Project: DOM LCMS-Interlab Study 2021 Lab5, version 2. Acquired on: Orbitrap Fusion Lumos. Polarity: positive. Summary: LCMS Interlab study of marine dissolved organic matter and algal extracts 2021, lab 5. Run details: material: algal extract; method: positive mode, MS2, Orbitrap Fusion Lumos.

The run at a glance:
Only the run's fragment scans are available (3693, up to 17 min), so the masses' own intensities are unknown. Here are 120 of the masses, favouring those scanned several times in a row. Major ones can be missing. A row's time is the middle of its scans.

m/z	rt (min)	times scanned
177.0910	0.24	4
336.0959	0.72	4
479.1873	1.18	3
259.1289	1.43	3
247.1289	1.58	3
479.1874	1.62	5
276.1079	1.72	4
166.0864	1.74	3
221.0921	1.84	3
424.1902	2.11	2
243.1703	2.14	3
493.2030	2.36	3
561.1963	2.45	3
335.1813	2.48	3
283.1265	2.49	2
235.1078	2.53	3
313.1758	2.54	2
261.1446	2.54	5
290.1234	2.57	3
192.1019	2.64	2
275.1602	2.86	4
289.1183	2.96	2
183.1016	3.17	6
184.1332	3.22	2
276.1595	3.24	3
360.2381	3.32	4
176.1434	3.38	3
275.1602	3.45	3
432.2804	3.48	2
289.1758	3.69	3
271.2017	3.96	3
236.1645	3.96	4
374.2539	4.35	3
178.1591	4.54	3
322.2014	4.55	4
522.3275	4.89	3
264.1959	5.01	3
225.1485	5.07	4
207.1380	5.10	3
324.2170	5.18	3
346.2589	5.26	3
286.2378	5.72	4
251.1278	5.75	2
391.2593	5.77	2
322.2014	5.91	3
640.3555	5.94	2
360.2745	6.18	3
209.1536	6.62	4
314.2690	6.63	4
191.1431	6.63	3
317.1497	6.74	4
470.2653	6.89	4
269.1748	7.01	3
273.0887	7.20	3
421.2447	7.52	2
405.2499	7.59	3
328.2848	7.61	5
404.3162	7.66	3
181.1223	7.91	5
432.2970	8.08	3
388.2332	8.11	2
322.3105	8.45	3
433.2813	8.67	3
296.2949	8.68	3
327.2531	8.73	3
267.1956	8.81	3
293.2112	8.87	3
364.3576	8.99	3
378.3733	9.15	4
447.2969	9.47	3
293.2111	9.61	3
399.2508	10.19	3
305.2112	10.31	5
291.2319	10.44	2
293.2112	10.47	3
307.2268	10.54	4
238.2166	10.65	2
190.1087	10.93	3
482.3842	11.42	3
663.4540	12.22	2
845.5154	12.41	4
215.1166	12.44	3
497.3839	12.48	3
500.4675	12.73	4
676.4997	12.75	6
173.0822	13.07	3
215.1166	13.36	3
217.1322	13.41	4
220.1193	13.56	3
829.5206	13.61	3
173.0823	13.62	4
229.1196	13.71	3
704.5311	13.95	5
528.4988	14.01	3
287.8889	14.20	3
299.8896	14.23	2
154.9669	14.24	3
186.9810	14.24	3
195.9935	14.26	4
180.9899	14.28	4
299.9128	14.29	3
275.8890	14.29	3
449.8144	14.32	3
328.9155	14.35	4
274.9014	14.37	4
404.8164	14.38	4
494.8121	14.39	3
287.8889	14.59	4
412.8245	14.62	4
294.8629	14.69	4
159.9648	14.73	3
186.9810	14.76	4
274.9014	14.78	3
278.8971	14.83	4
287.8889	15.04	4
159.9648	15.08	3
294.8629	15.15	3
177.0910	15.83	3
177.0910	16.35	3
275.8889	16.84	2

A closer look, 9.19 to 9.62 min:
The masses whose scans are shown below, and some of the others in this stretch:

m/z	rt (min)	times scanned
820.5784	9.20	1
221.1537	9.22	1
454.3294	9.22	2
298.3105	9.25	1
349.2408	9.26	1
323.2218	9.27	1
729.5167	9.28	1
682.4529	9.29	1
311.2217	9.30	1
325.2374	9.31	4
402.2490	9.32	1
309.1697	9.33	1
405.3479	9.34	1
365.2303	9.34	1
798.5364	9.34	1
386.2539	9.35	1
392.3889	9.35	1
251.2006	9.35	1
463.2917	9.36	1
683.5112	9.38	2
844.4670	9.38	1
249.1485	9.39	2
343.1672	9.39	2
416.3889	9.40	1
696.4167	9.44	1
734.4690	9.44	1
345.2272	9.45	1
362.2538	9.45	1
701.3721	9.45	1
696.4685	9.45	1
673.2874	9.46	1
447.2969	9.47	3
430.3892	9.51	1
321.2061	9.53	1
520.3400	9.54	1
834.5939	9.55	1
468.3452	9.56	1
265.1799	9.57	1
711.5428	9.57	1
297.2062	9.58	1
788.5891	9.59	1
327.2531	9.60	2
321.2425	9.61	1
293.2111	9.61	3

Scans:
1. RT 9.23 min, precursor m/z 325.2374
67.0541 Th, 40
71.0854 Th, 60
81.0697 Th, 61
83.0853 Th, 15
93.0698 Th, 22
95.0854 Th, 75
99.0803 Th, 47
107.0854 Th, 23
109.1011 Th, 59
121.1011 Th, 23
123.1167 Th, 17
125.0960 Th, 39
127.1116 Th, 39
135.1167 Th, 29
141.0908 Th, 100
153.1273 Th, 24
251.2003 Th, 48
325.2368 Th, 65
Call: Tentatively the lipid MG 16:2;O (C19H34O5, [M+H-H2O]+). (p = 0.51).
Assigned peaks:
67.0541 C5H7+
71.0854 C5H11+
81.0697 C6H9+
83.0853 C6H11+
93.0698 C7H9+
95.0854 C7H11+
99.0803 C6H11O+
107.0854 C8H11+
109.1011 C8H13+
121.1011 C9H13+
123.1167 C9H15+
125.0960 C8H13O+
127.1116 C8H15O+ loss of C11H18O3
135.1167 C10H15+ loss of C9H18O4
141.0908 C8H13O2+ loss of C11H20O2
153.1273 C10H17O+ loss of C9H16O3
251.2003 C16H27O2+ loss of C3H6O2
325.2368 precursor

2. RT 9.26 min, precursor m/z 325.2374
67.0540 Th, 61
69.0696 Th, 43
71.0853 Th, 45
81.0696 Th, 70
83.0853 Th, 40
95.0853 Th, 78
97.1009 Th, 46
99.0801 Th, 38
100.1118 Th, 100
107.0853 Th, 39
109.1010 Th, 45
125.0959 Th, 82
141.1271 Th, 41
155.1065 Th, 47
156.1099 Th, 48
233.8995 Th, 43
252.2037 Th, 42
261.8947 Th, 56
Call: Ion C19H33O4+, likely [M+H]+ of C19H32O4; structure open. (p = 0.82).
Assigned peaks:
67.0540 C5H7+
69.0696 C5H9+
71.0853 C5H11+
81.0696 C6H9+
83.0853 C6H11+
95.0853 C7H11+
97.1009 C7H13+
99.0801 C6H11O+
107.0853 C8H11+
109.1010 C8H13+
125.0959 C8H13O+
141.1271 C9H17O+ loss of C10H16O3
155.1065 C9H15O2+ loss of C10H18O2

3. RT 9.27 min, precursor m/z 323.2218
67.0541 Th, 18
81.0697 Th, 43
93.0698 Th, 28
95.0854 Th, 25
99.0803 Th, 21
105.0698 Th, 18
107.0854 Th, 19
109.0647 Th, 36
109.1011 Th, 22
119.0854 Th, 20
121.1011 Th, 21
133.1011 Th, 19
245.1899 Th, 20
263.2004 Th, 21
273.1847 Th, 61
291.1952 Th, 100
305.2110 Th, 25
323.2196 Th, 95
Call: Ion formula C19H31O4+; adduct and structure open. (p = 1.00).
Assigned peaks:
67.0541 C5H7+
81.0697 C6H9+
93.0698 C7H9+
95.0854 C7H11+
99.0803 C6H11O+
105.0698 C8H9+
107.0854 C8H11+
109.0647 C7H9O+
109.1011 C8H13+
119.0854 C9H11+
121.1011 C9H13+
133.1011 C10H13+ loss of C9H18O4
245.1899 C17H25O+ loss of C2H6O3
263.2004 C17H27O2+ loss of C2H4O2
273.1847 C18H25O2+
291.1952 C18H27O3+ loss of CH4O
305.2110 C19H29O3+ loss of H2O
323.2196 precursor

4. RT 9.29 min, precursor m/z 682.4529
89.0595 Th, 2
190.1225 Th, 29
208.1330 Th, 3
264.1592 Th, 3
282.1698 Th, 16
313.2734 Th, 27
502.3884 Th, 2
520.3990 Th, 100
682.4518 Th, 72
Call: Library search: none. Formula candidates: C37H64NO10+, score 0.87. Under C37H64NO10+: fragments: 520.3990 C31H54NO5+, 313.2734 C19H37O3+, 282.1698 C15H24NO4+, 190.1225 C12H16NO+. Precursor loses C6H10O5 to 520.3990.

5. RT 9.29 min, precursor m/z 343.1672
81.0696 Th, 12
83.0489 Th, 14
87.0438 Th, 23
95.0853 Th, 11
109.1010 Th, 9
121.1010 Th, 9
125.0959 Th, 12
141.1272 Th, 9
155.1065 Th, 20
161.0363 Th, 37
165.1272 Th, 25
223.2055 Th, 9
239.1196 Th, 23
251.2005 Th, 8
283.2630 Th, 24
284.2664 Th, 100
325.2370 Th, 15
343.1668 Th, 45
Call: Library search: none. Formula: undetermined. Low-mass fragments fit 165.1272 C11H17O+, 155.1065 C9H15O2+, 141.1272 C9H17O+, 125.0959 C8H13O+, 121.1010 C9H13+, 109.1010 C8H13+, 95.0853 C7H11+, 87.0438 C4H7O2+, 83.0489 C5H7O+, 81.0696 C6H9+.

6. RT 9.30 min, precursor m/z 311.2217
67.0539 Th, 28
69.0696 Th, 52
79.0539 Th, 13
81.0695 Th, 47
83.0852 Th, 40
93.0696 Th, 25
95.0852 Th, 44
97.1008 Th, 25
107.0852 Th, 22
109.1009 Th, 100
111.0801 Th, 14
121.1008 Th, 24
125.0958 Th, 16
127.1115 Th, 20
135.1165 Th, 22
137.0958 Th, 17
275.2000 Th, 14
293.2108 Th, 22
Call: Ion formula C18H31O4+; adduct and structure open. (p = 1.00).
Assigned peaks:
67.0539 C5H7+
69.0696 C5H9+
79.0539 C6H7+
81.0695 C6H9+
83.0852 C6H11+
93.0696 C7H9+
95.0852 C7H11+
97.1008 C7H13+
107.0852 C8H11+
109.1009 C8H13+
111.0801 C7H11O+
121.1008 C9H13+ loss of C9H18O4
125.0958 C8H13O+ loss of C10H18O3
127.1115 C8H15O+ loss of C10H16O3
135.1165 C10H15+ loss of C8H16O4
137.0958 C9H13O+ loss of C9H18O3
275.2000 C18H27O2+ loss of 2 H2O
293.2108 C18H29O3+ loss of H2O

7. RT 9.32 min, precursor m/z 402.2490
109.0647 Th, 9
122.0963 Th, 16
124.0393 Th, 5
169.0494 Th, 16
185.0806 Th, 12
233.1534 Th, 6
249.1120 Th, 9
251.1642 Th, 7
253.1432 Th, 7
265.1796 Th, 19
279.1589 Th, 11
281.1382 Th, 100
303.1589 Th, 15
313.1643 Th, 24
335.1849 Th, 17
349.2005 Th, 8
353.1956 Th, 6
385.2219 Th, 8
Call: Ion C20H36NO7+, likely [M+NH4]+ of C20H32O7; structure open. (p = 0.92).
Assigned peaks:
109.0647 C7H9O+
169.0494 C8H9O4+
185.0806 C9H13O4+
251.1642 C15H23O3+ loss of C5H13NO4
253.1432 C14H21O4+ loss of C6H15NO3
265.1796 C16H25O3+ loss of C4H11NO4
303.1589 C18H23O4+
313.1643 C16H25O6+ loss of C4H11NO
335.1849 C19H27O5+
349.2005 C20H29O5+ loss of 2 H2O + NH3
353.1956 C19H29O6+
385.2219 C20H33O7+ loss of NH3

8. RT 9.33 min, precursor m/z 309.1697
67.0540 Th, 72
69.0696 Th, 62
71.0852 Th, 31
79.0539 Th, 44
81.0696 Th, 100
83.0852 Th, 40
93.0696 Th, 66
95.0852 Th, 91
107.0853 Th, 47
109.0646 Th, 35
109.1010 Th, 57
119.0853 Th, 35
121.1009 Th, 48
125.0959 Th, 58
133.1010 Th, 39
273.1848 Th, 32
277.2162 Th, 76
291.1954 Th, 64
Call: Ion formula probably C17H25O5+. (p = 0.76).
Assigned peaks:
67.0540 C5H7+
69.0696 C5H9+
71.0852 C5H11+
79.0539 C6H7+
81.0696 C6H9+
83.0852 C6H11+
93.0696 C7H9+
95.0852 C7H11+
107.0853 C8H11+
109.0646 C7H9O+
109.1010 C8H13+
119.0853 C9H11+ loss of C8H14O5
121.1009 C9H13+ loss of C8H12O5
125.0959 C8H13O+ loss of C9H12O4
133.1010 C10H13+ loss of C7H12O5

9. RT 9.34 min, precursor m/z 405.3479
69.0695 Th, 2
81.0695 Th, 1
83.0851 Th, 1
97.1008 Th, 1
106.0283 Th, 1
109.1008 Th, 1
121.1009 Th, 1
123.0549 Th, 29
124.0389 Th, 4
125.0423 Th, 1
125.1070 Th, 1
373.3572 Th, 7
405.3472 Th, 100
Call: Best formula C25H44N2O2 as [M+H]+; not identified further.
Assigned peaks:
69.0695 C5H9+
123.0549 C6H7N2O+
124.0389 C6H6NO2+
405.3472 precursor

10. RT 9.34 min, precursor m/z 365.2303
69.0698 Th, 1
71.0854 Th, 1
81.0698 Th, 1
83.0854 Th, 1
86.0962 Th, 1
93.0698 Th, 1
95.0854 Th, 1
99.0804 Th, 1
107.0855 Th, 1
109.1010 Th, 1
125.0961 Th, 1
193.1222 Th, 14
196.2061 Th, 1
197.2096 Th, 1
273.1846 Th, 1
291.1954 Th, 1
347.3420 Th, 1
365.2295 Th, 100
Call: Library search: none. Formula candidates: C19H34NaO5+, score 0.11. Low-mass fragments fit 125.0961 C8H13O+, 109.1010 C8H13+, 107.0855 C8H11+, 99.0804 C6H11O+, 95.0854 C7H11+, 93.0698 C7H9+, 86.0962 C5H12N+, 83.0854 C6H11+, 81.0698 C6H9+, 71.0854 C5H11+, 69.0698 C5H9+.

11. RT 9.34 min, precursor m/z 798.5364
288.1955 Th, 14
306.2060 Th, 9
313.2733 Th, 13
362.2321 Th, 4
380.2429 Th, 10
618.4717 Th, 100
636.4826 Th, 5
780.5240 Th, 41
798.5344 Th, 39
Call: Ion formula probably C43H76NO12+. (p = 0.68).
Assigned peaks:
288.1955 C18H26NO2+
306.2060 C18H28NO3+
313.2733 C19H37O3+
362.2321 C21H32NO4+
380.2429 C21H34NO5+
618.4717 C37H64NO6+ loss of C6H12O6
636.4826 C37H66NO7+ loss of C6H10O5
780.5240 C43H74NO11+ loss of H2O
798.5344 precursor

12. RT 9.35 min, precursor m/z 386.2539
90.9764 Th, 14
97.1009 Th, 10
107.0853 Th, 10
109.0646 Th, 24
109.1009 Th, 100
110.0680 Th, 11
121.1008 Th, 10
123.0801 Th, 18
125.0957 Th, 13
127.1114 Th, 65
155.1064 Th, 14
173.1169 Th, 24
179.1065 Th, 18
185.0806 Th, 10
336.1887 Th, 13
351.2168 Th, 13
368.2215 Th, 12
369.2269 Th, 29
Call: Ion C20H36NO6+, likely [M+NH4]+ of C20H32O6; structure open. (p = 0.88).
Assigned peaks:
97.1009 C7H13+
107.0853 C8H11+
109.0646 C7H9O+
109.1009 C8H13+
121.1008 C9H13+
123.0801 C8H11O+
125.0957 C8H13O+
127.1114 C8H15O+
155.1064 C9H15O2+
173.1169 C9H17O3+
179.1065 C11H15O2+
185.0806 C9H13O4+
351.2168 C20H31O5+ loss of H2O + NH3
369.2269 C20H33O6+ loss of NH3

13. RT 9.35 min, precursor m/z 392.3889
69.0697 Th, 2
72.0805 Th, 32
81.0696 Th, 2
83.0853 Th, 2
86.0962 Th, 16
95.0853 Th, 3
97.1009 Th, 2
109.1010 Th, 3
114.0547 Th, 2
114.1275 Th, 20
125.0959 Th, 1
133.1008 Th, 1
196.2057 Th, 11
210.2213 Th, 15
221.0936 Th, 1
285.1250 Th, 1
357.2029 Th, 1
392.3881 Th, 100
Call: Ion formula probably C26H50NO+. (p = 0.77).
Assigned peaks:
69.0697 C5H9+
72.0805 C4H10N+
81.0696 C6H9+
83.0853 C6H11+
86.0962 C5H12N+
95.0853 C7H11+
97.1009 C7H13+
109.1010 C8H13+
114.1275 C7H16N+
125.0959 C8H13O+
196.2057 C13H26N+ loss of C13H24O
210.2213 C14H28N+ loss of C12H22O
392.3881 precursor

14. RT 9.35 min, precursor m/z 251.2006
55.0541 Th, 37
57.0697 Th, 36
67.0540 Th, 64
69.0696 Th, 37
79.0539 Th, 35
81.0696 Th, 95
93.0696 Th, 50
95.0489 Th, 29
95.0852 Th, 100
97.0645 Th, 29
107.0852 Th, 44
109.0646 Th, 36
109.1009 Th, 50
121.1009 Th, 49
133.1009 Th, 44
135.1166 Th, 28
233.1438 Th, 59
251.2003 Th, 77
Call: Ion formula C16H27O2+; adduct and structure open. (p = 1.00).
Assigned peaks:
55.0541 C4H7+ loss of C12H20O2
57.0697 C4H9+ loss of C12H18O2
67.0540 C5H7+ loss of C11H20O2
69.0696 C5H9+ loss of C11H18O2
79.0539 C6H7+ loss of C10H20O2
81.0696 C6H9+ loss of C10H18O2
93.0696 C7H9+ loss of C9H18O2
95.0489 C6H7O+ loss of C10H20O
95.0852 C7H11+ loss of C9H16O2
97.0645 C6H9O+ loss of C10H18O
107.0852 C8H11+ loss of C8H16O2
109.0646 C7H9O+ loss of C9H18O
109.1009 C8H13+ loss of C8H14O2
121.1009 C9H13+ loss of C7H14O2
133.1009 C10H13+ loss of C6H14O2
135.1166 C10H15+ loss of C6H12O2
251.2003 precursor

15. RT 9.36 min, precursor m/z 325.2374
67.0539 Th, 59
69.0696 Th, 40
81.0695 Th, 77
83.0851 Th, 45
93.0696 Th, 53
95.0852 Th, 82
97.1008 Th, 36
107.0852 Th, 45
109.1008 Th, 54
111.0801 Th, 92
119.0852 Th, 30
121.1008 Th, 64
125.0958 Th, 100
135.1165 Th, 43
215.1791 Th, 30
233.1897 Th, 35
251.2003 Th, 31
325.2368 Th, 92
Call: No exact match. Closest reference: FA 18:2;O ([M+H]+ 297.2424), shifted by +27.9949 (+CO). (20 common, 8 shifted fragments) Likely C19H32O4, observed as [M+H]+. The formula is firmer than the structure.
Assigned peaks:
67.0539 C5H7+
69.0696 C5H9+
81.0695 C6H9+
83.0851 C6H11+
93.0696 C7H9+
95.0852 C7H11+
97.1008 C7H13+
107.0852 C8H11+
109.1008 C8H13+
111.0801 C7H11O+
119.0852 C9H11+
121.1008 C9H13+
125.0958 C8H13O+
135.1165 C10H15+ loss of C9H18O4
325.2368 precursor

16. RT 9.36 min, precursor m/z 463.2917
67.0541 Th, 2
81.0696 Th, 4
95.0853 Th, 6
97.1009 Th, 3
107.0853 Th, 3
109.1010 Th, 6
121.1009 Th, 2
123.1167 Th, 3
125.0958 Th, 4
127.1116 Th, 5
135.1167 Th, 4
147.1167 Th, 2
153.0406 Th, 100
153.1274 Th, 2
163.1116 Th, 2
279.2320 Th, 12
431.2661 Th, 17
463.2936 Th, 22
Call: Ion formula probably C24H39N4O5+. (p = 0.51).
Assigned peaks:
95.0853 C7H11+
109.1010 C8H13+
125.0958 C8H13O+
127.1116 C8H15O+
135.1167 C10H15+
153.0406 C5H5N4O2+
279.2320 C18H31O2+ loss of C6H8N4O3
463.2936 precursor

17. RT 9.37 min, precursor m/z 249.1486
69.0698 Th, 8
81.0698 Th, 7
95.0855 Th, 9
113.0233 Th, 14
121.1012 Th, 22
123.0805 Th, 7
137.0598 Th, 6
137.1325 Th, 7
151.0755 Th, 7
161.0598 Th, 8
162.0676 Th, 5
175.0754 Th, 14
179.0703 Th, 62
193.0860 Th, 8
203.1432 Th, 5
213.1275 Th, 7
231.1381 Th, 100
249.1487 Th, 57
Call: Ion C15H21O3+, likely [M+H]+ of C15H20O3; structure open. (p = 0.77).
Assigned peaks:
69.0698 C5H9+ loss of C10H12O3
81.0698 C6H9+ loss of C9H12O3
95.0855 C7H11+ loss of C8H10O3
113.0233 C5H5O3+ loss of C10H16
121.1012 C9H13+ loss of C6H8O3
123.0805 C8H11O+ loss of C7H10O2
137.0598 C8H9O2+ loss of C7H12O
137.1325 C10H17+ loss of C5H4O3
151.0755 C9H11O2+ loss of C6H10O
161.0598 C10H9O2+ loss of C5H12O
175.0754 C11H11O2+ loss of C4H10O
179.0703 C10H11O3+ loss of C5H10
193.0860 C11H13O3+ loss of C4H8
203.1432 C14H19O+ loss of CH2O2
213.1275 C15H17O+ loss of 2 H2O
231.1381 C15H19O2+ loss of H2O
249.1487 precursor

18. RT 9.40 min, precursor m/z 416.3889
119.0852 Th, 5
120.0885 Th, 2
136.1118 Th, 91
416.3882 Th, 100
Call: Ion C28H50NO+, likely [M+H]+ of C28H49NO; structure open. (p = 0.79). Likely class: Benzene and substituted derivatives.
Chance of each structure for C28H49NO [M+H]+:
CCCCCCCCCCCCCCCCCCC(=O)Nc1ccc(CCC)cc1 (in silico) 0.14
something else 0.86
Assigned peaks:
119.0852 C9H11+
136.1118 C9H14N+
416.3882 precursor

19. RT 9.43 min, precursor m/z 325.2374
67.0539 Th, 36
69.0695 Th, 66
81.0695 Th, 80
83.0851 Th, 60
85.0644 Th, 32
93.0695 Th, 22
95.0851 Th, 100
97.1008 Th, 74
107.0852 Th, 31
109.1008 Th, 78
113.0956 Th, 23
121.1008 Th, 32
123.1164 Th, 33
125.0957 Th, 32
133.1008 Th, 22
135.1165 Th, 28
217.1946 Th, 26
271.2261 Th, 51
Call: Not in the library, but it fragments like FA 18:2;O offset by +27.9949 = +CO. 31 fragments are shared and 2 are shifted. Likely C19H32O4, observed as [M+H]+. The formula is firmer than the structure.
Assigned peaks:
67.0539 C5H7+
69.0695 C5H9+
81.0695 C6H9+
83.0851 C6H11+
85.0644 C5H9O+
93.0695 C7H9+
95.0851 C7H11+
97.1008 C7H13+
107.0852 C8H11+
109.1008 C8H13+
113.0956 C7H13O+
121.1008 C9H13+
123.1164 C9H15+
125.0957 C8H13O+
133.1008 C10H13+ loss of C9H20O4
135.1165 C10H15+ loss of C9H18O4

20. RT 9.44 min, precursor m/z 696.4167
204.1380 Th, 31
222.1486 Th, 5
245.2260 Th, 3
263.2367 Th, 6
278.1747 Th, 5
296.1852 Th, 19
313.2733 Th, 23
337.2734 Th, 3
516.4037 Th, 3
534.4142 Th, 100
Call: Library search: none. Formula candidates: C33H62NO14+, score 0.79. The first would be C33H58O14 as [M+NH4]+. Under C33H62NO14+: assigned product ions: 313.2733 C19H37O3+, 296.1852 C16H26NO4+, 278.1747 C16H24NO3+, 263.2367 C18H31O+, 222.1486 C13H20NO2+, 204.1380 C13H18NO+.

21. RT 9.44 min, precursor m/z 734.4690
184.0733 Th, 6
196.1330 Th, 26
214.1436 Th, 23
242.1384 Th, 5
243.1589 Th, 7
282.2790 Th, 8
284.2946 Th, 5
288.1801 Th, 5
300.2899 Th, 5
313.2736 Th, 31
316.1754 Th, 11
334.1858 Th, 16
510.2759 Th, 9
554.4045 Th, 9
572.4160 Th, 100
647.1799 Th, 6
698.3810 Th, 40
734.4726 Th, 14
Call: Ion C37H68NO13+, likely [M+H]+ of C37H67NO13; structure open. (p = 0.87).
Assigned peaks:
196.1330 C11H18NO2+
214.1436 C11H20NO3+
242.1384 C12H20NO4+
243.1589 C13H23O4+
282.2790 C18H36NO+
284.2946 C18H38NO+
288.1801 C14H26NO5+
300.2899 C18H38NO2+
313.2736 C19H37O3+
316.1754 C15H26NO6+
334.1858 C15H28NO7+
554.4045 C31H56NO7+ loss of C6H12O6
572.4160 C31H58NO8+ loss of C6H10O5
734.4726 precursor

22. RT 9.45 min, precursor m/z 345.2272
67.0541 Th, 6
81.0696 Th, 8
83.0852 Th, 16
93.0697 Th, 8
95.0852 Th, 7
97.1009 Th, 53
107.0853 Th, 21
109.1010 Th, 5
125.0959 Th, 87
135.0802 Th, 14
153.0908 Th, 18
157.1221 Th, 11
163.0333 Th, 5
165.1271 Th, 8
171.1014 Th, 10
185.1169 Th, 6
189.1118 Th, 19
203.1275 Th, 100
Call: Ion C18H33O6+, likely [M+H]+ of C18H32O6; structure open. (p = 0.98).
Assigned peaks:
67.0541 C5H7+
81.0696 C6H9+
83.0852 C6H11+
93.0697 C7H9+
95.0852 C7H11+
97.1009 C7H13+
107.0853 C8H11+
109.1010 C8H13+
125.0959 C8H13O+
135.0802 C9H11O+
153.0908 C9H13O2+ loss of C9H20O4
157.1221 C9H17O2+ loss of C9H16O4
165.1271 C11H17O+ loss of C7H16O5
171.1014 C9H15O3+ loss of C9H18O3
185.1169 C10H17O3+ loss of C8H16O3
189.1118 C9H17O4+ loss of C9H16O2
203.1275 C10H19O4+ loss of C8H14O2

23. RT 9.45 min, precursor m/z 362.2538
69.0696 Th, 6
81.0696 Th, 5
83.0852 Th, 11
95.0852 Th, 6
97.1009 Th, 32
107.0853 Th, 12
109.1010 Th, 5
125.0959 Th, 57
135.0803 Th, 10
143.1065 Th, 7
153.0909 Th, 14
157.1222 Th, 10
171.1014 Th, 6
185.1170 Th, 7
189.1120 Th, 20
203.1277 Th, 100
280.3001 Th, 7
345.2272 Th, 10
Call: Comes out with scan 22, and together they fit one molecule, C18H32O6, as [M+H]+ there and [M+NH4]+ here. That would make the ion C18H36NO6+.
Assigned peaks:
69.0696 C5H9+
81.0696 C6H9+
83.0852 C6H11+
95.0852 C7H11+
97.1009 C7H13+
107.0853 C8H11+
109.1010 C8H13+
125.0959 C8H13O+
135.0803 C9H11O+
143.1065 C8H15O2+
153.0909 C9H13O2+
157.1222 C9H17O2+
171.1014 C9H15O3+ loss of C9H21NO3
185.1170 C10H17O3+ loss of C8H19NO3
189.1120 C9H17O4+ loss of C9H19NO2
203.1277 C10H19O4+ loss of C8H17NO2
345.2272 C18H33O6+ loss of NH3

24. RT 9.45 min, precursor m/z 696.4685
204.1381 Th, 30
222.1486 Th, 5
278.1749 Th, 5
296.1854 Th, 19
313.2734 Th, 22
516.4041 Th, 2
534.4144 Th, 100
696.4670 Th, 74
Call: Ion formula probably C38H66NO10+. (p = 0.53).
Assigned peaks:
204.1381 C13H18NO+
222.1486 C13H20NO2+
278.1749 C16H24NO3+
296.1854 C16H26NO4+
313.2734 C19H37O3+
534.4144 C32H56NO5+ loss of C6H10O5
696.4670 precursor

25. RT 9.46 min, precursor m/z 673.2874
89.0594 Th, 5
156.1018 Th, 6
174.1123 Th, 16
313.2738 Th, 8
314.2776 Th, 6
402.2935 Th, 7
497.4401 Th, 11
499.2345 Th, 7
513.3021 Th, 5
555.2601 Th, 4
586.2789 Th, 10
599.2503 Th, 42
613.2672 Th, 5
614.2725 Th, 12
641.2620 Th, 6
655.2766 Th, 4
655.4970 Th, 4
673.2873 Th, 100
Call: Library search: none. Formula: undetermined. Low-mass fragments fit 174.1123 C8H16NO3+, 156.1018 C8H14NO2+, 89.0594 C4H9O2+.

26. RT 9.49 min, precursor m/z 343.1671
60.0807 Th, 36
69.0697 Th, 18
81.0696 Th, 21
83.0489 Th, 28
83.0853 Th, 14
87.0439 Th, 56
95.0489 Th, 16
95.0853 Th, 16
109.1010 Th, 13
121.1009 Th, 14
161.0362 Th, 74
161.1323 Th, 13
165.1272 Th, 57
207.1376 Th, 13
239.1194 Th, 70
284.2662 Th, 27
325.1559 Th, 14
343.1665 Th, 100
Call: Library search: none. Formula: undetermined. Precursor loses H2O to 325.1559. Low-mass fragments fit 165.1272 C11H17O+, 161.1323 C12H17+, 121.1009 C9H13+, 109.1010 C8H13+, 95.0853 C7H11+, 95.0489 C6H7O+, 87.0439 C4H7O2+, 83.0853 C6H11+, 83.0489 C5H7O+, 81.0696 C6H9+, 69.0697 C5H9+, 60.0807 C3H10N+.

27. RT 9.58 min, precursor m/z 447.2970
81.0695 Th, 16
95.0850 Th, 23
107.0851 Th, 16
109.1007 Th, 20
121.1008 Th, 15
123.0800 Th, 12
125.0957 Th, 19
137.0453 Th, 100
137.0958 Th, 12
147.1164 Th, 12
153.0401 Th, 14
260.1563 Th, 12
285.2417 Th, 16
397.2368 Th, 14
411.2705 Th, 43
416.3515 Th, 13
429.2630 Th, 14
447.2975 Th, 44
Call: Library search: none. Formula: undetermined. Low-mass fragments fit 147.1164 C11H15+, 137.0958 C9H13O+, 137.0453 C5H5N4O+, 125.0957 C8H13O+, 123.0800 C8H11O+, 121.1008 C9H13+, 109.1007 C8H13+, 107.0851 C8H11+, 95.0850 C7H11+, 81.0695 C6H9+.

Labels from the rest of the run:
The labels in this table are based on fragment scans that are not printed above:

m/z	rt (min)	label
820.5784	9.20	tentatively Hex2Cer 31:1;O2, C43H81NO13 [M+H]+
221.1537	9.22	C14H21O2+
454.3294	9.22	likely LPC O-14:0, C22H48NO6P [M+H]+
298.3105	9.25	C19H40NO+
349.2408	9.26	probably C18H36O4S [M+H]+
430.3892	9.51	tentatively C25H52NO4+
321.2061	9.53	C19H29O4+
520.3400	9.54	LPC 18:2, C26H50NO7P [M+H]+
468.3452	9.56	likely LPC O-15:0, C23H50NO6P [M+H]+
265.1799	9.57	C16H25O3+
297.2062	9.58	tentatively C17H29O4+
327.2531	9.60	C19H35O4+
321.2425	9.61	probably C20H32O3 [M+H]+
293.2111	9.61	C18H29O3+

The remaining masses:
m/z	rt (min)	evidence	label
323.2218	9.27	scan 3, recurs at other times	C19H31O4+ (perhaps background, or a peak's tail)
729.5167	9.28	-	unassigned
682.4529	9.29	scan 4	unassigned
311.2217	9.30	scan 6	C18H31O4+
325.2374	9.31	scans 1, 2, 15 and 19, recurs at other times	tentatively MG 16:2;O, C19H34O5 [M+H-H2O]+ (perhaps background, or a peak's tail)
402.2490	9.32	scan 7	probably C20H32O7 [M+NH4]+
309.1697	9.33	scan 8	tentatively C17H25O5+
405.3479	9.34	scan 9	probably C25H44N2O2 [M+H]+
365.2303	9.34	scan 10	unassigned
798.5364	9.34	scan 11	tentatively C43H76NO12+
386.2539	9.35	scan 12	probably C20H32O6 [M+NH4]+
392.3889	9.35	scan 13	tentatively C26H50NO+
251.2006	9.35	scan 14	C16H27O2+
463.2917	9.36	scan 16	tentatively C24H39N4O5+
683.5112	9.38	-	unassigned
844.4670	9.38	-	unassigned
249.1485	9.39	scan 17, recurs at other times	probably C15H20O3 [M+H]+ (perhaps background, or a peak's tail)
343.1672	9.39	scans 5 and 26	unassigned
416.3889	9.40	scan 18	probably C28H49NO [M+H]+
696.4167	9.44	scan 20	unassigned
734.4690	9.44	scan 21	probably C37H67NO13 [M+H]+
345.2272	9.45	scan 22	probably C18H32O6 [M+H]+
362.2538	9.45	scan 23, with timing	probably [M+NH4]+ of the molecule that gives 345.2272 (C18H32O6)
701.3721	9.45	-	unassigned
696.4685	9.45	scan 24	tentatively C38H66NO10+
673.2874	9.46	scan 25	unassigned
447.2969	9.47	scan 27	unassigned
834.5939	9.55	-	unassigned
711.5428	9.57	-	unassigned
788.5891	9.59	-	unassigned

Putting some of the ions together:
- At 9.45 min, 2 masses probably come from one molecule, C18H32O6: 345.2272 [M+H]+ and 362.2538 [M+NH4]+.